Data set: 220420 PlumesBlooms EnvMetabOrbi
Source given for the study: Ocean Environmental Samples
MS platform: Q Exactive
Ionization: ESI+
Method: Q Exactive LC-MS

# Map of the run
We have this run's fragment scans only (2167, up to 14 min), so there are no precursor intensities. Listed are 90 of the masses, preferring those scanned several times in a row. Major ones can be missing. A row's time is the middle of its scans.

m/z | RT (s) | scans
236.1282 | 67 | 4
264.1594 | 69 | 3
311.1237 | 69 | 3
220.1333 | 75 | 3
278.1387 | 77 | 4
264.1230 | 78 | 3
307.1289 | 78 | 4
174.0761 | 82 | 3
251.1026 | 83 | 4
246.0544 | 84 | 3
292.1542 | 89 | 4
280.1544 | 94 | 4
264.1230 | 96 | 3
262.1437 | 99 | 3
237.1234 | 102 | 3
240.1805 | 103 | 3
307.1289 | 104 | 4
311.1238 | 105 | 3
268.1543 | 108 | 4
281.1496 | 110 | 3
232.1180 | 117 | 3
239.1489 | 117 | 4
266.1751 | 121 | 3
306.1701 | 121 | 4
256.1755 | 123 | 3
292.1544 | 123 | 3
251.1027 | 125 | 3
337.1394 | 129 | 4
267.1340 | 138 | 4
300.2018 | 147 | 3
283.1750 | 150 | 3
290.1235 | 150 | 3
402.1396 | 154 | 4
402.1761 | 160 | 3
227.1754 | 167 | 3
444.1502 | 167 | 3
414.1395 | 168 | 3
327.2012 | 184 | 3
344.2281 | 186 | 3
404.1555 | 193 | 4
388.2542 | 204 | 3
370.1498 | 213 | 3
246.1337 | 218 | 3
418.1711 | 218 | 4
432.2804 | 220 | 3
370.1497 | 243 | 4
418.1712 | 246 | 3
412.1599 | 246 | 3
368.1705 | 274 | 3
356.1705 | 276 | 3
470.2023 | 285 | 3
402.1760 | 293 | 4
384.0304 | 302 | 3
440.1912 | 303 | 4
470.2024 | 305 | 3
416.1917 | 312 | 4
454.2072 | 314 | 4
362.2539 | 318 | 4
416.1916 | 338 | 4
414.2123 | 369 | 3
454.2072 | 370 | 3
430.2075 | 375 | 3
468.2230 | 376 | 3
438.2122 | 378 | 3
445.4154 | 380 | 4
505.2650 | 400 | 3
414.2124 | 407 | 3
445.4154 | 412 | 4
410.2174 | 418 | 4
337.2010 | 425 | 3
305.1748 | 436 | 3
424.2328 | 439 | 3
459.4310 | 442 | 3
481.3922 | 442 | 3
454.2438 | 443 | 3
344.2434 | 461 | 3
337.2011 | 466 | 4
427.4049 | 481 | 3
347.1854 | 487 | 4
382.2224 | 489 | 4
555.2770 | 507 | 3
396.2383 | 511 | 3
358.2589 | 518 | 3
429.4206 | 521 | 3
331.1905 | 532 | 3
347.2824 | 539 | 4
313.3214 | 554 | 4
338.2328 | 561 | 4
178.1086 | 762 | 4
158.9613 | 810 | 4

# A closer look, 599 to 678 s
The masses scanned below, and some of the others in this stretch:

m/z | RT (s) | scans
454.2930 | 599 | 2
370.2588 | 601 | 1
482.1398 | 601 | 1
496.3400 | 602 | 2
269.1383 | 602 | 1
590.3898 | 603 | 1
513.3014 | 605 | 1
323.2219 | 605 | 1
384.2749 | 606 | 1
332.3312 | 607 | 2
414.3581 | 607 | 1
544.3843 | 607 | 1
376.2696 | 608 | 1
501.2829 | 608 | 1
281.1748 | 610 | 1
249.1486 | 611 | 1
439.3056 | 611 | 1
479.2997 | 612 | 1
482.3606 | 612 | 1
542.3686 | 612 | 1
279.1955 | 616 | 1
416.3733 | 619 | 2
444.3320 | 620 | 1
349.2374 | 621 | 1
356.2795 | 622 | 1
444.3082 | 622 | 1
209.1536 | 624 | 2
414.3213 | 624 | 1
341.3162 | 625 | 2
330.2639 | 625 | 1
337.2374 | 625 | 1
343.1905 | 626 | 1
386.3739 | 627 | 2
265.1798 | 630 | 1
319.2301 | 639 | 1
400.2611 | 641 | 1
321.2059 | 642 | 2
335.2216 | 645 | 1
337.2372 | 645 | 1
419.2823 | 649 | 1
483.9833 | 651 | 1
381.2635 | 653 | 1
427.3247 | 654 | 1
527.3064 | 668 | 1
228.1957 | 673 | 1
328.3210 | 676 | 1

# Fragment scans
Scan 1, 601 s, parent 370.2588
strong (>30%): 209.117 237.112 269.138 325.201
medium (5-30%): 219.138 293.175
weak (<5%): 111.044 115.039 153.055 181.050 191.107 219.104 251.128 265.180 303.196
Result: Tentative composition C20H36NO5+. Confidence 0.60.
Peak assignments: 325.201 C18H29O5+ (C2H7N lost); 293.175 C17H25O4+; 269.138 C14H21O5+; 209.117 C12H17O3+

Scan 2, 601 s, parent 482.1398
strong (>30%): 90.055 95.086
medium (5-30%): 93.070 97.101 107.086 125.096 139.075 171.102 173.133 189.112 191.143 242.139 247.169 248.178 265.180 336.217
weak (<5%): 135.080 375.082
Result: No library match. Formula: undetermined. Fragments with one fitting formula: 173.133 C13H17+, 171.102 C9H15O3+, 139.075 C8H11O2+, 125.096 C8H13O+, 107.086 C8H11+, 97.101 C7H13+, 95.086 C7H11+, 93.070 C7H9+, 90.055 C3H8NO2+.

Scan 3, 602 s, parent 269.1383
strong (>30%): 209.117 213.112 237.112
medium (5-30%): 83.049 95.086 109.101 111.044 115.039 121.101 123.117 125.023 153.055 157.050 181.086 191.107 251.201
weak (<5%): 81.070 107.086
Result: Ion formula C14H21O5+; adduct and structure open. Confidence 0.98.
Peak assignments: 237.112 C13H17O4+ (CH4O lost); 213.112 C11H17O4+ (C3H4O lost); 209.117 C12H17O3+ (C2H4O2 lost); 191.107 C12H15O2+ (C2H6O3 lost); 181.086 C10H13O3+ (C4H8O2 lost); 157.050 C7H9O4+; 153.055 C8H9O3+; 125.023 C6H5O3+; 123.117 C9H15+; 121.101 C9H13+; 115.039 C5H7O3+; 111.044 C6H7O2+; 109.101 C8H13+; 107.086 C8H11+; 95.086 C7H11+; 83.049 C5H7O+; 81.070 C6H9+

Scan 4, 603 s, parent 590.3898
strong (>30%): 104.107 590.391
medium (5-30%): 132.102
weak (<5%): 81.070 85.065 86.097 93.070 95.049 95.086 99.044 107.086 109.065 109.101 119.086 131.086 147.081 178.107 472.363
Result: Tentative composition C30H56NO10+. This scan alone may not settle the call. Confidence 0.71.
Peak assignments: 590.391 precursor; 472.363 C26H50NO6+

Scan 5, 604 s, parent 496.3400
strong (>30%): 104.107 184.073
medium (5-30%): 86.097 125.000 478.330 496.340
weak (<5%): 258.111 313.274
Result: lysophosphatidylcholine; LPC 16:0; C24H50NO7P; [M+H]+. Branching and the place of the chain on the backbone are not determined.
Peak assignments: 496.340 precursor; 478.330 C24H49NO6P+ (H2O lost); 184.073 C5H15NO4P+; 125.000 C2H6O4P+; 104.107 C5H14NO+; 86.097 C5H12N+

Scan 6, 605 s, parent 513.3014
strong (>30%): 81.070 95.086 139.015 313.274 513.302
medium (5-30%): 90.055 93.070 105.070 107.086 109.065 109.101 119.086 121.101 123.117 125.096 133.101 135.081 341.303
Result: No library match. Formula: undetermined. Fragments with one fitting formula: 135.081 C9H11O+, 133.101 C10H13+, 125.096 C8H13O+, 123.117 C9H15+, 121.101 C9H13+, 119.086 C9H11+, 109.101 C8H13+, 109.065 C7H9O+, 107.086 C8H11+, 105.070 C8H9+, 95.086 C7H11+, 93.070 C7H9+, 90.055 C3H8NO2+, 81.070 C6H9+.

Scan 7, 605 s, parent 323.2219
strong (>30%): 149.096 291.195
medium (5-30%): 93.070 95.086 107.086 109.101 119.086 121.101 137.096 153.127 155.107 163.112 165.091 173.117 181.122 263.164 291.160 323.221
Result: A weak lead: FA 18:4;O2 methyl ester, C19H30O4, [M+H]+. Confidence 0.55.
Peak assignments: 323.221 precursor; 291.195 C18H27O3+ (CH4O lost); 263.164 C16H23O3+ (C3H8O lost); 181.122 C11H17O2+; 173.117 C9H17O3+; 165.091 C10H13O2+; 163.112 C11H15O+; 155.107 C9H15O2+; 153.127 C10H17O+; 149.096 C10H13O+; 137.096 C9H13O+; 121.101 C9H13+; 119.086 C9H11+; 109.101 C8H13+; 107.086 C8H11+; 95.086 C7H11+; 93.070 C7H9+

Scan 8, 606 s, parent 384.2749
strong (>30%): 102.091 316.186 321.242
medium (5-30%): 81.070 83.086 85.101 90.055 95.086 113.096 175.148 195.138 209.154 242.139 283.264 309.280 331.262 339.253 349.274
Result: Ion formula C21H38NO5+; adduct and structure open. This scan alone may not settle the call. Confidence 0.93.
Peak assignments: 339.253 C20H35O4+ (CH3NO lost); 321.242 C20H33O3+ (CH5NO2 lost); 283.264 C18H35O2+; 242.139 C12H20NO4+; 209.154 C13H21O2+; 195.138 C12H19O2+; 175.148 C13H19+; 113.096 C7H13O+; 95.086 C7H11+; 85.101 C6H13+; 83.086 C6H11+; 81.070 C6H9+

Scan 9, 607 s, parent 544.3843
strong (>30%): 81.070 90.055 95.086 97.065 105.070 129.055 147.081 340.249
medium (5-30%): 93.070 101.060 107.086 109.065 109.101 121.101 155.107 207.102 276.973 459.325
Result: Tentative composition C29H54NO8+. Confidence 0.81.
Peak assignments: 340.249 C19H34NO4+; 207.102 C12H15O3+; 155.107 C9H15O2+; 147.081 C10H11O+; 129.055 C6H9O3+; 121.101 C9H13+; 109.101 C8H13+; 109.065 C7H9O+; 107.086 C8H11+; 105.070 C8H9+; 101.060 C5H9O2+; 97.065 C6H9O+; 95.086 C7H11+; 93.070 C7H9+; 90.055 C3H8NO2+; 81.070 C6H9+

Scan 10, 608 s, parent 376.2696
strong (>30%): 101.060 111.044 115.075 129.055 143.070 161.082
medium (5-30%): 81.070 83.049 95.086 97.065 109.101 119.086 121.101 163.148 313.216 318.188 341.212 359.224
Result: C19H38NO6+; most likely C19H34O6 as [M+NH4]+. No structure assigned. Confidence 0.94. Likely class: Fatty Acyls.
Peak assignments: 163.148 C12H19+; 161.082 C7H13O4+; 143.070 C7H11O3+; 129.055 C6H9O3+; 121.101 C9H13+; 119.086 C9H11+; 115.075 C6H11O2+; 111.044 C6H7O2+; 109.101 C8H13+; 101.060 C5H9O2+; 97.065 C6H9O+; 95.086 C7H11+; 83.049 C5H7O+; 81.070 C6H9+

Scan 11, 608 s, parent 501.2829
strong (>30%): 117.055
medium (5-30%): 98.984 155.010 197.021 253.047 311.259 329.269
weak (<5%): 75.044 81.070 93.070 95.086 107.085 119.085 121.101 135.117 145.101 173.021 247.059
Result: A weak lead: LPG 16:0;O, C22H45O10P, [M+H]+. Confidence 0.62.
Peak assignments: 329.269 C19H37O4+; 311.259 C19H35O3+; 253.047 C8H14O7P+; 197.021 C5H10O6P+; 173.021 C3H10O6P+; 155.010 C3H8O5P+; 117.055 C5H9O3+; 98.984 H4O4P+

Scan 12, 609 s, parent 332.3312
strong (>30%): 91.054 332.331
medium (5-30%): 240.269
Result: Benzyl-dimethyl-tetradecylammonium, CCCCCCCCCCCCCC[N+](C)(C)Cc1ccccc1 or a close isomer (C23H42N, [M]+). Confidence 0.97. Likely class: Benzene and substituted derivatives.
Peak assignments: 332.331 precursor; 240.269 C16H34N+ (C7H8 lost); 91.054 C7H7+

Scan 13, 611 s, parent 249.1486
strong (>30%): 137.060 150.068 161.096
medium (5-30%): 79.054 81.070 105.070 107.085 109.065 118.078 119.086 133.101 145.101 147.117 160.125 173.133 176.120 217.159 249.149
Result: Ion formula C15H21O3+; adduct and structure open. Confidence 1.00.
Peak assignments: 249.149 precursor; 176.120 C12H16O+•; 173.133 C13H17+ (C2H4O3 lost); 161.096 C11H13O+ (C4H8O2 lost); 160.125 C12H16+•; 150.068 C9H10O2+•; 147.117 C11H15+; 145.101 C11H13+; 137.060 C8H9O2+; 133.101 C10H13+; 119.086 C9H11+; 118.078 C9H10+•; 109.065 C7H9O+; 107.085 C8H11+; 105.070 C8H9+; 81.070 C6H9+; 79.054 C6H7+

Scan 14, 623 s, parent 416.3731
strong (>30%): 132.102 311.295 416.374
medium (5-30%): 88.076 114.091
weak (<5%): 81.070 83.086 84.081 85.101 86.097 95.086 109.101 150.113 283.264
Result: Ion formula C24H50NO4+; adduct and structure open. Confidence 1.00. Likely class: Fatty Acyls.
Peak assignments: 416.374 precursor; 311.295 C20H39O2+; 150.113 C6H16NO3+; 132.102 C6H14NO2+; 114.091 C6H12NO+; 88.076 C4H10NO+

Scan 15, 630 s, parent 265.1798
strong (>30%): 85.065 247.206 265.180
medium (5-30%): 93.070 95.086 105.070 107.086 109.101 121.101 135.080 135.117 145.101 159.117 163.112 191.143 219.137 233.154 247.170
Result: Ion formula C16H25O3+; adduct and structure open. Confidence 1.00.
Peak assignments: 265.180 precursor; 247.170 C16H23O2+ (H2O lost); 233.154 C15H21O2+ (CH4O lost); 219.137 C14H19O2+ (C2H6O lost); 191.143 C13H19O+ (C3H6O2 lost); 163.112 C11H15O+; 159.117 C12H15+; 145.101 C11H13+; 135.117 C10H15+; 135.080 C9H11O+; 121.101 C9H13+; 109.101 C8H13+; 107.086 C8H11+; 105.070 C8H9+; 95.086 C7H11+; 93.070 C7H9+; 85.065 C5H9O+

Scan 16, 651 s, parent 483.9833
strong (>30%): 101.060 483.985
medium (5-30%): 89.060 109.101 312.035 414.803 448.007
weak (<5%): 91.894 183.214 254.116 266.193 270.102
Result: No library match. Formula: undetermined. Neutral losses: HCl to 448.007. Fragments with one fitting formula: 109.101 C8H13+, 101.060 C5H9O2+, 89.060 C4H9O2+.

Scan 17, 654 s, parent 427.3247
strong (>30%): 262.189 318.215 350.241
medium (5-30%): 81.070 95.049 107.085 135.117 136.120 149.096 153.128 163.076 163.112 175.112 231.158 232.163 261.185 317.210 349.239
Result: Tentative composition C24H44NO5+. What was isolated is the M+1 isotope of that ion.

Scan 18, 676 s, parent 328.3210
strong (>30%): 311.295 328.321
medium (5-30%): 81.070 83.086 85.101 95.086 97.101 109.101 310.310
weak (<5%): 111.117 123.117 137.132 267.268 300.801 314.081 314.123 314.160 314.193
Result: Likely NAE 18:0, CCCCCCCCCCCCCCCCCC(=O)NCCO or a close isomer (C20H41NO2, [M+H]+). Confidence 0.82.
Peak assignments: 328.321 precursor; 311.295 C20H39O2+ (NH3 lost); 310.310 C20H40NO+ (H2O lost); 123.117 C9H15+; 109.101 C8H13+; 97.101 C7H13+; 95.086 C7H11+; 85.101 C6H13+; 83.086 C6H11+; 81.070 C6H9+

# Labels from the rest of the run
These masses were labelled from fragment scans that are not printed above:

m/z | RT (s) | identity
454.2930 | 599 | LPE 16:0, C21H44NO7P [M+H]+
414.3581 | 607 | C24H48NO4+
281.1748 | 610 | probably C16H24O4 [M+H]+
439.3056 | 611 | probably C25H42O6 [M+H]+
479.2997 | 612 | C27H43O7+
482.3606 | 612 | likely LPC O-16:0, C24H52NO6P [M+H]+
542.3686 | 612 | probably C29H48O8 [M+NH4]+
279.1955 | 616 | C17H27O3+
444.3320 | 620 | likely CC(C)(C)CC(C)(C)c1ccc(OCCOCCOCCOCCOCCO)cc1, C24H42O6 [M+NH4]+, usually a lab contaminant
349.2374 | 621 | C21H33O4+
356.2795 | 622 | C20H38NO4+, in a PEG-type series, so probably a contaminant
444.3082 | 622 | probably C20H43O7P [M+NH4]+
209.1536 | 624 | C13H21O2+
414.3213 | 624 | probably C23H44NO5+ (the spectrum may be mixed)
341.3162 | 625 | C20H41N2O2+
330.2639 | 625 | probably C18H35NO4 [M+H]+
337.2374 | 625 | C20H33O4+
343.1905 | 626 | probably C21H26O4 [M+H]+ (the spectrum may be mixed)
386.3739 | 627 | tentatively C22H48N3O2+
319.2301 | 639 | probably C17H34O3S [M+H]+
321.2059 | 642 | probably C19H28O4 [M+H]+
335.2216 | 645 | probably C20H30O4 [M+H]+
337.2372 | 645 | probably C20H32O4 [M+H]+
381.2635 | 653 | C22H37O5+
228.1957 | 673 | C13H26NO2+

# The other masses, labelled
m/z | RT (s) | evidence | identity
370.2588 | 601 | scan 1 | tentatively C20H36NO5+
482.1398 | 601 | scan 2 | unknown
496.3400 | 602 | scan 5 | LPC 16:0, C24H50NO7P [M+H]+
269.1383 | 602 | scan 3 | C14H21O5+
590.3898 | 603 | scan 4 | tentatively C30H56NO10+
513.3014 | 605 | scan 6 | unknown
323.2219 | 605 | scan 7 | tentatively FA 18:4;O2 methyl ester, C19H30O4 [M+H]+
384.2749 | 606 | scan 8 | probably C21H38NO5+
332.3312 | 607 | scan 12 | Benzyl-dimethyl-tetradecylammonium or an isomer, C23H42N [M]+, usually a lab contaminant
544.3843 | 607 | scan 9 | tentatively C29H54NO8+
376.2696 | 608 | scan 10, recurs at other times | probably C19H34O6 [M+NH4]+ (perhaps background, or a peak's tail)
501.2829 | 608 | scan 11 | tentatively LPG 16:0;O, C22H45O10P [M+H]+
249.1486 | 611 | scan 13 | C15H21O3+
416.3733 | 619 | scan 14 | C24H50NO4+
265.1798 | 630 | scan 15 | C16H25O3+
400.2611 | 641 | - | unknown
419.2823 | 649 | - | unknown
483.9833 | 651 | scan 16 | unknown
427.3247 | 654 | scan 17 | perhaps an isotope peak of C24H44NO5+
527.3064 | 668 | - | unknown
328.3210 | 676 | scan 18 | likely NAE 18:0 or an isomer, C20H41NO2 [M+H]+